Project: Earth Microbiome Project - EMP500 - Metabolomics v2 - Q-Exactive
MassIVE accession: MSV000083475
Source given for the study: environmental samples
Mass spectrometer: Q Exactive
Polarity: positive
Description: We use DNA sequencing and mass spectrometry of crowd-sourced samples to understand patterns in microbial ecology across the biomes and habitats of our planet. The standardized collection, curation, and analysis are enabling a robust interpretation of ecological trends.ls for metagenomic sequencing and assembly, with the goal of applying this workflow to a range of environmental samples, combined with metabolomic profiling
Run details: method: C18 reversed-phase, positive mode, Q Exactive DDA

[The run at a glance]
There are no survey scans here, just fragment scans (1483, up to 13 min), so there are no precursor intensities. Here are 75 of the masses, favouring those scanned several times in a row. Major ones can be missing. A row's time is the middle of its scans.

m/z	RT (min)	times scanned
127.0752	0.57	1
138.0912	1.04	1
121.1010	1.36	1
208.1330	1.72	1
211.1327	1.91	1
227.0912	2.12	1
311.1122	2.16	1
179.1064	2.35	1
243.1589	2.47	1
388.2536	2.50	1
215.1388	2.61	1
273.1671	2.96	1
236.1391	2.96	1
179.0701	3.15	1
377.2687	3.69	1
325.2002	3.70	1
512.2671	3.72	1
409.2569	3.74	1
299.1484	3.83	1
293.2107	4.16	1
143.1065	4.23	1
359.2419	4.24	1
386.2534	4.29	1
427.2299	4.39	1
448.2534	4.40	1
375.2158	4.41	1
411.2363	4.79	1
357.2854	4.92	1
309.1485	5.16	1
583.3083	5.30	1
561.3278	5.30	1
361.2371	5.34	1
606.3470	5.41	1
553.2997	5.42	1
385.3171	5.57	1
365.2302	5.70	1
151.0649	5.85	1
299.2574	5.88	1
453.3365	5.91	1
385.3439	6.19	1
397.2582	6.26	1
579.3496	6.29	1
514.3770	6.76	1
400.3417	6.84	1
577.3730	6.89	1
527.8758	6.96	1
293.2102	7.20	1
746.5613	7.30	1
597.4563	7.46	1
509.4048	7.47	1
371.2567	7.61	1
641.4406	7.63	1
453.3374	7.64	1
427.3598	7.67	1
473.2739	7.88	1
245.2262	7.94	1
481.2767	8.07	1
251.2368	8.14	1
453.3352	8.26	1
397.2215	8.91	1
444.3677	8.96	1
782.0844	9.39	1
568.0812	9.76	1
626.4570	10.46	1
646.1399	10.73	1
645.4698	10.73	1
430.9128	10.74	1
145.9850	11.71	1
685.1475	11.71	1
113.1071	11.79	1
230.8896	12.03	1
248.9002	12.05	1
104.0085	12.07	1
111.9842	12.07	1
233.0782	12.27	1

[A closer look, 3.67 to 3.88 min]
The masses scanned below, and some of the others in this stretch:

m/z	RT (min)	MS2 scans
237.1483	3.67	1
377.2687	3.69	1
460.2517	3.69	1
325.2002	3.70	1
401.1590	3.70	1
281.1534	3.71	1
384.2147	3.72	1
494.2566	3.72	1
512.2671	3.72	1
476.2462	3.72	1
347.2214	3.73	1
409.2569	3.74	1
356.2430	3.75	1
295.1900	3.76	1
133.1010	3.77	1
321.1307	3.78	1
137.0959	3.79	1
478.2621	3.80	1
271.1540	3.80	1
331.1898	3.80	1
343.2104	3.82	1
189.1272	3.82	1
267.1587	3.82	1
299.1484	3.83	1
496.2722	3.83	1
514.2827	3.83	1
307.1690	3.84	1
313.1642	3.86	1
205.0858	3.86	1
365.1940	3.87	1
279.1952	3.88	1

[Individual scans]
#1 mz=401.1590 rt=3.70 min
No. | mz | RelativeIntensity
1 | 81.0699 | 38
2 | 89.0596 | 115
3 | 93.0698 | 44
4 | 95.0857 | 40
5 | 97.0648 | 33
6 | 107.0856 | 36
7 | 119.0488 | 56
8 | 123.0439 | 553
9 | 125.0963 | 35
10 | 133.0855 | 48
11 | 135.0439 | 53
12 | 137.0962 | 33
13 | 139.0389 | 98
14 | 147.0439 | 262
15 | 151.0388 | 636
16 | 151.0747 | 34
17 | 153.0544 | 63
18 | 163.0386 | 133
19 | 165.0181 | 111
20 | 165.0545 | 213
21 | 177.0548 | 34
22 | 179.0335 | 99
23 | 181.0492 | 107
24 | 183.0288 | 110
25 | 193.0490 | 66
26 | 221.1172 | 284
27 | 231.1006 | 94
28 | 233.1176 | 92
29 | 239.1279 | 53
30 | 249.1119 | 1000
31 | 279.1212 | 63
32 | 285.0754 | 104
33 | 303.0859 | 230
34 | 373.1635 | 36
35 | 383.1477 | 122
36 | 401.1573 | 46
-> The ion is C22H25O7+. Estimated probability 0.99. Likely class: Flavonoids.
Fragment ions: 401.1573: precursor; 383.1477: C22H23O6+; 303.0859: C16H15O6+; 285.0754: C16H13O5+; 249.1119: C14H17O4+; 239.1279: C13H19O4+; 233.1176: C14H17O3+; 231.1006: C14H15O3+; 221.1172: C13H17O3+; 193.0490: C10H9O4+; 183.0288: C8H7O5+; 181.0492: C9H9O4+; 179.0335: C9H7O4+; 165.0545: C9H9O3+; 165.0181: C8H5O4+; 163.0386: C9H7O3+; 153.0544: C8H9O3+; 151.0388: C8H7O3+; 147.0439: C9H7O2+; 139.0389: C7H7O3+; 135.0439: C8H7O2+; 133.0855: C6H13O3+; 123.0439: C7H7O2+; 119.0488: C8H7O+; 95.0857: C7H11+; 93.0698: C7H9+; 89.0596: C4H9O2+

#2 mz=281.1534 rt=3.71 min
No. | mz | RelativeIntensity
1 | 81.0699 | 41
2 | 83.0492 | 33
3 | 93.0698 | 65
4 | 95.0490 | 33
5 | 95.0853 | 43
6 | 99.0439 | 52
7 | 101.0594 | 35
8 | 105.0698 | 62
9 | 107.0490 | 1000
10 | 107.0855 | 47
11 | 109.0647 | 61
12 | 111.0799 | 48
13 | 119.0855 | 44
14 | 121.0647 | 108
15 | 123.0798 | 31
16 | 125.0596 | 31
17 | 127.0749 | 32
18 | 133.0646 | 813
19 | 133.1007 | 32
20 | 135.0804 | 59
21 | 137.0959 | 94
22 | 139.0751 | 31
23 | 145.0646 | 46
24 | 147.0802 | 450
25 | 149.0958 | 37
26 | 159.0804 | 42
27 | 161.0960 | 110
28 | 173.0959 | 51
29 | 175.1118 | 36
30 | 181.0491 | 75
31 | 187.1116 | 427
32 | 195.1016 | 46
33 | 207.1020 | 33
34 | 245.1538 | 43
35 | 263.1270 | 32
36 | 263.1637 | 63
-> The ion is C19H21O2+. Estimated probability 0.98.
Fragment ions: 187.1116: C13H15O+; 173.0959: C12H13O+; 161.0960: C11H13O+; 159.0804: C11H11O+; 147.0802: C10H11O+; 145.0646: C10H9O+; 137.0959: C9H13O+; 135.0804: C9H11O+; 133.0646: C9H9O+; 121.0647: C8H9O+; 119.0855: C9H11+; 111.0799: C7H11O+; 109.0647: C7H9O+; 107.0855: C8H11+; 107.0490: C7H7O+; 105.0698: C8H9+; 99.0439: C5H7O2+; 95.0853: C7H11+; 93.0698: C7H9+; 81.0699: C6H9+

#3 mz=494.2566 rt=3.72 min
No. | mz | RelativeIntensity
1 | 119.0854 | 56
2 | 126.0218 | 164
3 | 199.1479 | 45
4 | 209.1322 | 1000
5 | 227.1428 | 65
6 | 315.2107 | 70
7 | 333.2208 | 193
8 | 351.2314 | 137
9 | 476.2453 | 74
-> The ion is C26H40NO6S+. Estimated probability 0.97. Likely class: Steroids and steroid derivatives.
Fragment ions: 476.2453: C26H38NO5S+; 351.2314: C24H31O2+; 333.2208: C24H29O+; 315.2107: C24H27+; 227.1428: C16H19O+; 209.1322: C16H17+; 199.1479: C15H19+; 126.0218: C2H8NO3S+; 119.0854: C9H11+

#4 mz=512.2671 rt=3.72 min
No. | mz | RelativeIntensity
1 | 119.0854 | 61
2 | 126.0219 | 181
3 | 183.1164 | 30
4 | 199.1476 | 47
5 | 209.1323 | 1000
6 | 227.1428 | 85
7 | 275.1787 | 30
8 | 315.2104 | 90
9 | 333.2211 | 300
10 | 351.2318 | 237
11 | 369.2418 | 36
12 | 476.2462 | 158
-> Likely formula C26H41NO7S ([M+H]+, ion C26H42NO7S+). Estimated probability 0.76. Likely class: Steroids and steroid derivatives.
Candidates for C26H41NO7S [M+H]+, with the chance of each: CC(CCC(=O)NCCS(=O)(=O)O)C1CCC2C3C(O)CC4=CC(=O)CCC4(C)C3CC(O)C12C (in silico) (0.11); other (0.89)
Fragment ions: 476.2462: C26H38NO5S+; 351.2318: C24H31O2+; 333.2211: C24H29O+; 315.2104: C24H27+; 227.1428: C16H19O+; 209.1323: C16H17+; 199.1476: C15H19+; 126.0219: C2H8NO3S+; 119.0854: C9H11+

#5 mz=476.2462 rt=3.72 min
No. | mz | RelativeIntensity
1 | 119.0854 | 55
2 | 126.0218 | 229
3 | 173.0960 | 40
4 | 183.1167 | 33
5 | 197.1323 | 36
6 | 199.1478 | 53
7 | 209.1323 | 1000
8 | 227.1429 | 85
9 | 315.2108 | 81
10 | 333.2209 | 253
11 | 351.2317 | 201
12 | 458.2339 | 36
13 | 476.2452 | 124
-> Comes out with scan 4, and together they fit one molecule, C26H41NO7S, as [M+H]+ there and [M+H-2H2O]+ here. The ion is then C26H38NO5S+.
Fragment ions: 476.2452: precursor; 351.2317: C24H31O2+; 333.2209: C24H29O+; 315.2108: C24H27+; 227.1429: C16H19O+; 209.1323: C16H17+; 199.1478: C15H19+; 126.0218: C2H8NO3S+; 119.0854: C9H11+

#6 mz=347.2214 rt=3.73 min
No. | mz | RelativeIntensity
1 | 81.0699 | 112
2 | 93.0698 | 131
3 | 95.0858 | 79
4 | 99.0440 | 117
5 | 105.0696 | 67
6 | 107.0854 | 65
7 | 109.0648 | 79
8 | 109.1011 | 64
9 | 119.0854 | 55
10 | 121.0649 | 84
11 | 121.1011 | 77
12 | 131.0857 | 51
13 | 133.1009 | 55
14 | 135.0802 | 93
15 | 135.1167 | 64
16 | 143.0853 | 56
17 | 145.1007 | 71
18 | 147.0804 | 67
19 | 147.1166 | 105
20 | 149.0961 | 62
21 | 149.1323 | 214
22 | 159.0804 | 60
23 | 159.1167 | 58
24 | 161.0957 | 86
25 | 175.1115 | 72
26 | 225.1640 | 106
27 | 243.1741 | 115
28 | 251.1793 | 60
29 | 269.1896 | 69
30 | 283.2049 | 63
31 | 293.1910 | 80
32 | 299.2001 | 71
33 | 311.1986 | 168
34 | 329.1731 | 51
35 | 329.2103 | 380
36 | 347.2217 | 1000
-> The ion is C21H31O4+. Estimated probability 1.00.
Candidates, with the chance of each: CC12CCCC=C1CCC1C2C(=O)CC2(C)C1CCC2(O)C(=O)CO as [M+H]+ (0.10); 21-hydroxy-5beta-pregnane-3,11,20-trione, CC12CC(=O)C3C(CCC4CC(=O)CCC43C)C1CCC2C(=O)CO as [M+H]+ (0.09); Tetrahydrocortisone, CC12CCC(O)CC1CCC1C2C(=O)CC2(C)C1CCC2(O)C(=O)CO as [M+H-H2O]+ (0.08); other (0.73)
Fragment ions: 347.2217: precursor; 329.2103: C21H29O3+; 299.2001: C20H27O2+; 283.2049: C20H27O+; 269.1896: C19H25O+; 251.1793: C19H23+; 243.1741: C17H23O+; 225.1640: C17H21+; 175.1115: C12H15O+; 161.0957: C11H13O+; 159.1167: C12H15+; 159.0804: C11H11O+; 149.1323: C11H17+; 149.0961: C10H13O+; 147.1166: C11H15+; 147.0804: C10H11O+; 145.1007: C11H13+; 143.0853: C11H11+; 135.1167: C10H15+; 135.0802: C9H11O+; 133.1009: C10H13+; 131.0857: C10H11+; 121.0649: C8H9O+; 119.0854: C9H11+; 109.1011: C8H13+; 109.0648: C7H9O+; 107.0854: C8H11+; 105.0696: C8H9+; 99.0440: C5H7O2+; 95.0858: C7H11+; 93.0698: C7H9+; 81.0699: C6H9+

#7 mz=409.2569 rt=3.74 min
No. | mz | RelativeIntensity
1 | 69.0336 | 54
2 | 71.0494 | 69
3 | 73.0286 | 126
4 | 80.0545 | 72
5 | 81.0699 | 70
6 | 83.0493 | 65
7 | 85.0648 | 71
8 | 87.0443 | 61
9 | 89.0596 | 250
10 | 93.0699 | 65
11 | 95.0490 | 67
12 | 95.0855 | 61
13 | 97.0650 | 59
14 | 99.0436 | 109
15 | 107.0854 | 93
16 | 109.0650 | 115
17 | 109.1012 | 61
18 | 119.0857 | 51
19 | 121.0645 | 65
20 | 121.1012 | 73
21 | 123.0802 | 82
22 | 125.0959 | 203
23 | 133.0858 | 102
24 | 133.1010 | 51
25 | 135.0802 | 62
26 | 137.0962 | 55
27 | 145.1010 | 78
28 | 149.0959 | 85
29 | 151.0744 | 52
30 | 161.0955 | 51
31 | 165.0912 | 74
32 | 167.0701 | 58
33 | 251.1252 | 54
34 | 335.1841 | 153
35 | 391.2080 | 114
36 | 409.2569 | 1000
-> Low-mass fragments fit 165.0912 C10H13O2+, 161.0955 C11H13O+, 149.0959 C10H13O+, 145.1010 C11H13+, 137.0962 C9H13O+, 135.0802 C9H11O+, 133.1010 C10H13+, 133.0858 C6H13O3+, 125.0959 C8H13O+, 123.0802 C8H11O+, 121.0645 C8H9O+, 119.0857 C9H11+, 109.1012 C8H13+, 109.0650 C7H9O+, 107.0854 C8H11+, 99.0436 C5H7O2+, 97.0650 C6H9O+, 95.0855 C7H11+, 95.0490 C6H7O+, 93.0699 C7H9+, 89.0596 C4H9O2+, 87.0443 C4H7O2+, 85.0648 C5H9O+, 83.0493 C5H7O+, 81.0699 C6H9+, 73.0286 C3H5O2+, 71.0494 C4H7O+, 69.0336 C4H5O+. Tentative formulas, best first: C23H37O6+, score 0.30.

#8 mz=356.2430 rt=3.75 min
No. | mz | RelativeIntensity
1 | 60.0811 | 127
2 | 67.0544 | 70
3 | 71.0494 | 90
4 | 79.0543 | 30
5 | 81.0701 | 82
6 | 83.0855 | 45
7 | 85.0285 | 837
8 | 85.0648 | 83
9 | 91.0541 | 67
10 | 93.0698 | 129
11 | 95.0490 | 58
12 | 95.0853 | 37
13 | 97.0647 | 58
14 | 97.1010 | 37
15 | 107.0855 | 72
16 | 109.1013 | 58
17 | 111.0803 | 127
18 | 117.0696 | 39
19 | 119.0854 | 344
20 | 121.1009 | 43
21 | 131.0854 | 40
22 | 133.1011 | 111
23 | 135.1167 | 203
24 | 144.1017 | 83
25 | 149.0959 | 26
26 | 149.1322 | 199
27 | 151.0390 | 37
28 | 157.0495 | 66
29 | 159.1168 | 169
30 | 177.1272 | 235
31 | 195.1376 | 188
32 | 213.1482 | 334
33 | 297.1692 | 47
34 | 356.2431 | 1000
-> [M+H]+ of CAR 12:2;O, C19H33NO5 (rule-based lipid annotation). The places of the oxygens and of any double bond are not determined.
Fragment ions: 356.2431: precursor; 297.1692: C16H25O5+; 213.1482: C12H21O3+; 195.1376: C12H19O2+; 177.1272: C12H17O+; 159.1168: C12H15+; 157.0495: C7H9O4+; 151.0390: C8H7O3+; 149.1322: C11H17+; 144.1017: C7H14NO2+; 135.1167: C10H15+; 133.1011: C10H13+; 131.0854: C10H11+; 119.0854: C9H11+; 117.0696: C9H9+; 111.0803: C7H11O+; 109.1013: C8H13+; 107.0855: C8H11+; 97.1010: C7H13+; 97.0647: C6H9O+; 95.0853: C7H11+; 95.0490: C6H7O+; 93.0698: C7H9+; 91.0541: C7H7+; 85.0648: C5H9O+; 85.0285: C4H5O2+; 83.0855: C6H11+; 81.0701: C6H9+; 71.0494: C4H7O+; 67.0544: C5H7+; 60.0811: C3H10N+

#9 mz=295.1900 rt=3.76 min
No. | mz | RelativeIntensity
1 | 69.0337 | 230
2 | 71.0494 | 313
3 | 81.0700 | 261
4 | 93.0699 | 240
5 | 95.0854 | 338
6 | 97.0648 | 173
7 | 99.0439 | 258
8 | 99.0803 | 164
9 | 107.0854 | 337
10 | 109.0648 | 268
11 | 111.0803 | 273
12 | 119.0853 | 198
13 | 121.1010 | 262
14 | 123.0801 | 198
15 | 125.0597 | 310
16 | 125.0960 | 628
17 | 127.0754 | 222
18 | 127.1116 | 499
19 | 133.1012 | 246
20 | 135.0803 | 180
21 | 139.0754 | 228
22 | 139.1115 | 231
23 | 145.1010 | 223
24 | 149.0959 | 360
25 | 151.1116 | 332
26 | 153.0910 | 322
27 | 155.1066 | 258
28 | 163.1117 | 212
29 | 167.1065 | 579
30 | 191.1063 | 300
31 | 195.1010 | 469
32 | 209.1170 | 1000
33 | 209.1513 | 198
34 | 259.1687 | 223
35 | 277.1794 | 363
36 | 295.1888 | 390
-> The ion is C17H27O4+. Estimated probability 0.99.
Fragment ions: 295.1888: precursor; 277.1794: C17H25O3+; 259.1687: C17H23O2+; 209.1170: C12H17O3+; 195.1010: C11H15O3+; 191.1063: C12H15O2+; 167.1065: C10H15O2+; 163.1117: C11H15O+; 155.1066: C9H15O2+; 153.0910: C9H13O2+; 151.1116: C10H15O+; 149.0959: C10H13O+; 145.1010: C11H13+; 139.1115: C9H15O+; 139.0754: C8H11O2+; 135.0803: C9H11O+; 133.1012: C10H13+; 127.1116: C8H15O+; 127.0754: C7H11O2+; 125.0960: C8H13O+; 125.0597: C7H9O2+; 123.0801: C8H11O+; 119.0853: C9H11+; 111.0803: C7H11O+; 109.0648: C7H9O+; 107.0854: C8H11+; 99.0803: C6H11O+; 99.0439: C5H7O2+; 97.0648: C6H9O+; 95.0854: C7H11+; 93.0699: C7H9+; 81.0700: C6H9+; 71.0494: C4H7O+; 69.0337: C4H5O+

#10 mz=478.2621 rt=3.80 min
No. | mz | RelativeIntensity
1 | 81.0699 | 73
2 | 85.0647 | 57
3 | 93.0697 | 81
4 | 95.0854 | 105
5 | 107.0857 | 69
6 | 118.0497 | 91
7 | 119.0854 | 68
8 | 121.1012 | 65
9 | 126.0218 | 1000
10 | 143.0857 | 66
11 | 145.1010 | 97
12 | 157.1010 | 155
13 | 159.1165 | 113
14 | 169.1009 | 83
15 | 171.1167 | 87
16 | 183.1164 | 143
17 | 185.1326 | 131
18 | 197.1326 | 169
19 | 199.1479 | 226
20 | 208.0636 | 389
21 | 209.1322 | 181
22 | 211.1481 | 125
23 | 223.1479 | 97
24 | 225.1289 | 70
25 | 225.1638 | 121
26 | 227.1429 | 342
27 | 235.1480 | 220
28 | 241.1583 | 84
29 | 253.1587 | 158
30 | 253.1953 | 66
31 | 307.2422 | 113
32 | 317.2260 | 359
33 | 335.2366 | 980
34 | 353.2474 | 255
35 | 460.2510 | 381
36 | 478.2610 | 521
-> The ion is C26H40NO5S+. Estimated probability 1.00. Likely class: Steroids and steroid derivatives.
Fragment ions: 478.2610: precursor; 460.2510: C26H38NO4S+; 353.2474: C24H33O2+; 335.2366: C24H31O+; 317.2260: C24H29+; 307.2422: C23H31+; 253.1953: C19H25+; 253.1587: C18H21O+; 241.1583: C17H21O+; 235.1480: C18H19+; 227.1429: C16H19O+; 225.1638: C17H21+; 223.1479: C17H19+; 211.1481: C16H19+; 209.1322: C16H17+; 208.0636: C7H14NO4S+; 199.1479: C15H19+; 197.1326: C15H17+; 185.1326: C14H17+; 183.1164: C14H15+; 171.1167: C13H15+; 169.1009: C13H13+; 159.1165: C12H15+; 157.1010: C12H13+; 145.1010: C11H13+; 143.0857: C11H11+; 126.0218: C2H8NO3S+; 119.0854: C9H11+; 118.0497: C4H8NO3+; 107.0857: C8H11+; 95.0854: C7H11+; 93.0697: C7H9+; 85.0647: C5H9O+; 81.0699: C6H9+

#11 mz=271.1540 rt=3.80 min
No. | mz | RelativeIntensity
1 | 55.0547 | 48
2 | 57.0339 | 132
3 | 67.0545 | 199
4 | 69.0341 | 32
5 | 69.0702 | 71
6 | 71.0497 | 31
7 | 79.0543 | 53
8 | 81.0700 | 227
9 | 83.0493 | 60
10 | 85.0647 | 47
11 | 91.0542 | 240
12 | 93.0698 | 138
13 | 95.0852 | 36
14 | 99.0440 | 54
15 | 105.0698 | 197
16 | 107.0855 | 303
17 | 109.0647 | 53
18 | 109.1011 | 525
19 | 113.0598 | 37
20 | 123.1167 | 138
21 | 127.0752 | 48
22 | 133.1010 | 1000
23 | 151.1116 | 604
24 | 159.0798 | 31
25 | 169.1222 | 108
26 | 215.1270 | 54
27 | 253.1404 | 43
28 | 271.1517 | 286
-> The ion is C14H23O5+. Estimated probability 0.99.
Fragment ions: 271.1517: precursor; 215.1270: C11H19O4+; 169.1222: C10H17O2+; 151.1116: C10H15O+; 133.1010: C10H13+; 127.0752: C7H11O2+; 123.1167: C9H15+; 109.1011: C8H13+; 109.0647: C7H9O+; 107.0855: C8H11+; 105.0698: C8H9+; 99.0440: C5H7O2+; 93.0698: C7H9+; 91.0542: C7H7+; 85.0647: C5H9O+; 83.0493: C5H7O+; 81.0700: C6H9+; 79.0543: C6H7+; 69.0702: C5H9+; 67.0545: C5H7+; 57.0339: C3H5O+; 55.0547: C4H7+

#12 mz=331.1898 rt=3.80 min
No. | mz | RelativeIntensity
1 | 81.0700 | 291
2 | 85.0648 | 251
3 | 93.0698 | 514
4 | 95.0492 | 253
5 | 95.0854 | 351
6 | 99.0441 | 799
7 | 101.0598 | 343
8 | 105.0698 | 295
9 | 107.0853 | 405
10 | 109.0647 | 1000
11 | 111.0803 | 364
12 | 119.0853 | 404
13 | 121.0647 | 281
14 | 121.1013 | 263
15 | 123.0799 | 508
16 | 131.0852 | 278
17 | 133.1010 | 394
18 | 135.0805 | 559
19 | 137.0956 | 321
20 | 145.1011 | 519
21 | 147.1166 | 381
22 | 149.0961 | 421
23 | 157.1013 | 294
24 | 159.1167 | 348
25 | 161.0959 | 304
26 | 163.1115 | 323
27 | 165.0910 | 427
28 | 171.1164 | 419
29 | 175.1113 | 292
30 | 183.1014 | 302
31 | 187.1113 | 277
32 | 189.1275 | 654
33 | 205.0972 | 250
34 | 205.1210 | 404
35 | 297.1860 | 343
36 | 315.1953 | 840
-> The ion is C20H27O4+. Estimated probability 1.00.
Fragment ions: 189.1275: C13H17O+; 187.1113: C13H15O+; 183.1014: C10H15O3+; 175.1113: C12H15O+; 171.1164: C13H15+; 165.0910: C10H13O2+; 163.1115: C11H15O+; 161.0959: C11H13O+; 159.1167: C12H15+; 157.1013: C12H13+; 149.0961: C10H13O+; 147.1166: C11H15+; 145.1011: C11H13+; 137.0956: C9H13O+; 135.0805: C9H11O+; 133.1010: C10H13+; 131.0852: C10H11+; 123.0799: C8H11O+; 121.0647: C8H9O+; 119.0853: C9H11+; 111.0803: C7H11O+; 109.0647: C7H9O+; 107.0853: C8H11+; 105.0698: C8H9+; 101.0598: C5H9O2+; 99.0441: C5H7O2+; 95.0854: C7H11+; 95.0492: C6H7O+; 93.0698: C7H9+; 85.0648: C5H9O+; 81.0700: C6H9+

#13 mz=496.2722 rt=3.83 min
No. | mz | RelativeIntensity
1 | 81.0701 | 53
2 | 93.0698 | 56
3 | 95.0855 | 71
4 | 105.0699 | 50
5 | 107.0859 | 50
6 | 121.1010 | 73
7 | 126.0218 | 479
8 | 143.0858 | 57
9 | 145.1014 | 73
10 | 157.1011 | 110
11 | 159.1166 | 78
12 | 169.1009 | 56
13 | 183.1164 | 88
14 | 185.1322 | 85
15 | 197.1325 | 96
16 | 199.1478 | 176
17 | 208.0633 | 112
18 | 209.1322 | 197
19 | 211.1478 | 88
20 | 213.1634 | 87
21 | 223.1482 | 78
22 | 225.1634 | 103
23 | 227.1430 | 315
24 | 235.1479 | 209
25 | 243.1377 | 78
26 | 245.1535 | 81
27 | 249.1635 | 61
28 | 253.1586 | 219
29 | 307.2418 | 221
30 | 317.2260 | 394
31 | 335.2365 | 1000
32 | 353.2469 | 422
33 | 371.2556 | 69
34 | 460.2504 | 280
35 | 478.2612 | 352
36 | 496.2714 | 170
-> The ion is C26H42NO6S+. Estimated probability 1.00. Likely class: Steroids and steroid derivatives.
Fragment ions: 496.2714: precursor; 478.2612: C26H40NO5S+; 460.2504: C26H38NO4S+; 353.2469: C24H33O2+; 335.2365: C24H31O+; 317.2260: C24H29+; 307.2418: C23H31+; 253.1586: C18H21O+; 249.1635: C19H21+; 245.1535: C16H21O2+; 243.1377: C16H19O2+; 235.1479: C18H19+; 227.1430: C16H19O+; 225.1634: C17H21+; 223.1482: C17H19+; 213.1634: C16H21+; 211.1478: C16H19+; 209.1322: C16H17+; 208.0633: C7H14NO4S+; 199.1478: C15H19+; 197.1325: C15H17+; 185.1322: C14H17+; 183.1164: C14H15+; 169.1009: C13H13+; 159.1166: C12H15+; 157.1011: C12H13+; 145.1014: C11H13+; 143.0858: C11H11+; 126.0218: C2H8NO3S+; 107.0859: C8H11+; 105.0699: C8H9+; 95.0855: C7H11+; 93.0698: C7H9+; 81.0701: C6H9+

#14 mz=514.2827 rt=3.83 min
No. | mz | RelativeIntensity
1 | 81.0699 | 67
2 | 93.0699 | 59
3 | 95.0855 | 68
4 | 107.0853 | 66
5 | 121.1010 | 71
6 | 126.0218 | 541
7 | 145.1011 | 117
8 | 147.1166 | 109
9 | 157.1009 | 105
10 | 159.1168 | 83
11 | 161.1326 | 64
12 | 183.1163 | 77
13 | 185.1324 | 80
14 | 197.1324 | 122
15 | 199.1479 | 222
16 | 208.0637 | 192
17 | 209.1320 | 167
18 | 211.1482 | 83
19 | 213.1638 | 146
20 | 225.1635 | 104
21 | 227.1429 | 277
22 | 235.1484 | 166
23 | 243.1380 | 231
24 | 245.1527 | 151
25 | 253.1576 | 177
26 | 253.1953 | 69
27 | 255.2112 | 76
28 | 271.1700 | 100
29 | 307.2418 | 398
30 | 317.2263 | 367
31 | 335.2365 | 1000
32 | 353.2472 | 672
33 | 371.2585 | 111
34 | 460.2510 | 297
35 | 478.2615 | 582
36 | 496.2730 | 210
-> [M+H]+ of C26H43NO7S; best candidate, uncertain: 7-oxo-taurodeoxycholate, CC(CCC(=O)NCCS(=O)(=O)O)C1CCC2C3C(=O)CC4CC(O)CCC4(C)C3CC(O)C12C. Estimated probability 0.52. Likely class: Steroids and steroid derivatives.
Candidates for C26H43NO7S [M+H]+, with the chance of each: 7-oxo-taurodeoxycholate, CC(CCC(=O)NCCS(=O)(=O)O)C1CCC2C3C(=O)CC4CC(O)CCC4(C)C3CC(O)C12C (0.52); other (0.48)
Fragment ions: 496.2730: C26H42NO6S+; 478.2615: C26H40NO5S+; 460.2510: C26H38NO4S+; 371.2585: C24H35O3+; 353.2472: C24H33O2+; 335.2365: C24H31O+; 317.2263: C24H29+; 307.2418: C23H31+; 271.1700: C18H23O2+; 255.2112: C19H27+; 253.1953: C19H25+; 253.1576: C18H21O+; 245.1527: C16H21O2+; 243.1380: C16H19O2+; 235.1484: C18H19+; 227.1429: C16H19O+; 225.1635: C17H21+; 213.1638: C16H21+; 211.1482: C16H19+; 209.1320: C16H17+; 208.0637: C7H14NO4S+; 199.1479: C15H19+; 197.1324: C15H17+; 185.1324: C14H17+; 183.1163: C14H15+; 161.1326: C12H17+; 159.1168: C12H15+; 157.1009: C12H13+; 147.1166: C11H15+; 145.1011: C11H13+; 126.0218: C2H8NO3S+; 107.0853: C8H11+; 95.0855: C7H11+; 93.0699: C7H9+; 81.0699: C6H9+

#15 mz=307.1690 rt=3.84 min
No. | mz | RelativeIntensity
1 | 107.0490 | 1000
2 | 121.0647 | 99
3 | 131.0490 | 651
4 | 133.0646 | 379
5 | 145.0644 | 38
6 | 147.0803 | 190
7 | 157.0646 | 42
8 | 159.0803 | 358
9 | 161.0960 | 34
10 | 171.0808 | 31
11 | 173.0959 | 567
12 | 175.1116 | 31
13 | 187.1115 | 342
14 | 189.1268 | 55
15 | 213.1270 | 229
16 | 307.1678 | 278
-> The ion is C21H23O2+. Estimated probability 0.98.
Fragment ions: 307.1678: precursor; 213.1270: C15H17O+; 189.1268: C13H17O+; 187.1115: C13H15O+; 173.0959: C12H13O+; 159.0803: C11H11O+; 157.0646: C11H9O+; 147.0803: C10H11O+; 133.0646: C9H9O+; 131.0490: C9H7O+; 121.0647: C8H9O+; 107.0490: C7H7O+

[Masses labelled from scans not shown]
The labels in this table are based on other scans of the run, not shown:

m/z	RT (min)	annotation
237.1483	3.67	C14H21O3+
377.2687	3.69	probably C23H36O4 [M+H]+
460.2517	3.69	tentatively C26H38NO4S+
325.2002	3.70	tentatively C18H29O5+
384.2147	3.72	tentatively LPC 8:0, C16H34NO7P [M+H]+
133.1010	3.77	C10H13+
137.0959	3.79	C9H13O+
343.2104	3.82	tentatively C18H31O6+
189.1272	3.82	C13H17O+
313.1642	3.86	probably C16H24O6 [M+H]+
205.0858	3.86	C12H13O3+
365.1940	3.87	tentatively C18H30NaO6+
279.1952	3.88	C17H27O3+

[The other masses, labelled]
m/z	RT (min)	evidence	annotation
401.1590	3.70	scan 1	C22H25O7+
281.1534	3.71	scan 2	C19H21O2+
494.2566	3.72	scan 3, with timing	probably [M+H-H2O]+ of the molecule that gives 512.2671 (C26H41NO7S)
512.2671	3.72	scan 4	probably C26H41NO7S [M+H]+
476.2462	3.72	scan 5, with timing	probably [M+H-2H2O]+ of the molecule that gives 512.2671 (C26H41NO7S)
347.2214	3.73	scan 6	C21H31O4+
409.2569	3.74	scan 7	unknown
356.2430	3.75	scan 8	CAR 12:2;O, C19H33NO5 [M+H]+
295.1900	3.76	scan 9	C17H27O4+
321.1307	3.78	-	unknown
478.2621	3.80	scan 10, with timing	probably [M+H-2H2O]+ of the molecule that gives 514.2827 (tentatively 7-oxo-taurodeoxycholate)
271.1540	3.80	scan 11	C14H23O5+
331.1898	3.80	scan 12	C20H27O4+
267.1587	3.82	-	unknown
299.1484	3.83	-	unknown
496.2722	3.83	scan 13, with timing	probably [M+H-H2O]+ of the molecule that gives 514.2827 (tentatively 7-oxo-taurodeoxycholate)
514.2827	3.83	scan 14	tentatively 7-oxo-taurodeoxycholate, C26H43NO7S [M+H]+
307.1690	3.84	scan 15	C21H23O2+

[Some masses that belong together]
- At 3.72 min, 3 masses probably come from one molecule, C26H41NO7S: 512.2671 [M+H]+, 494.2566 [M+H-H2O]+ and 476.2462 [M+H-2H2O]+.
- At 3.83 min, 3 masses probably come from one molecule, tentatively 7-oxo-taurodeoxycholate (C26H43NO7S): 514.2827 [M+H]+, 496.2722 [M+H-H2O]+ and 478.2621 [M+H-2H2O]+.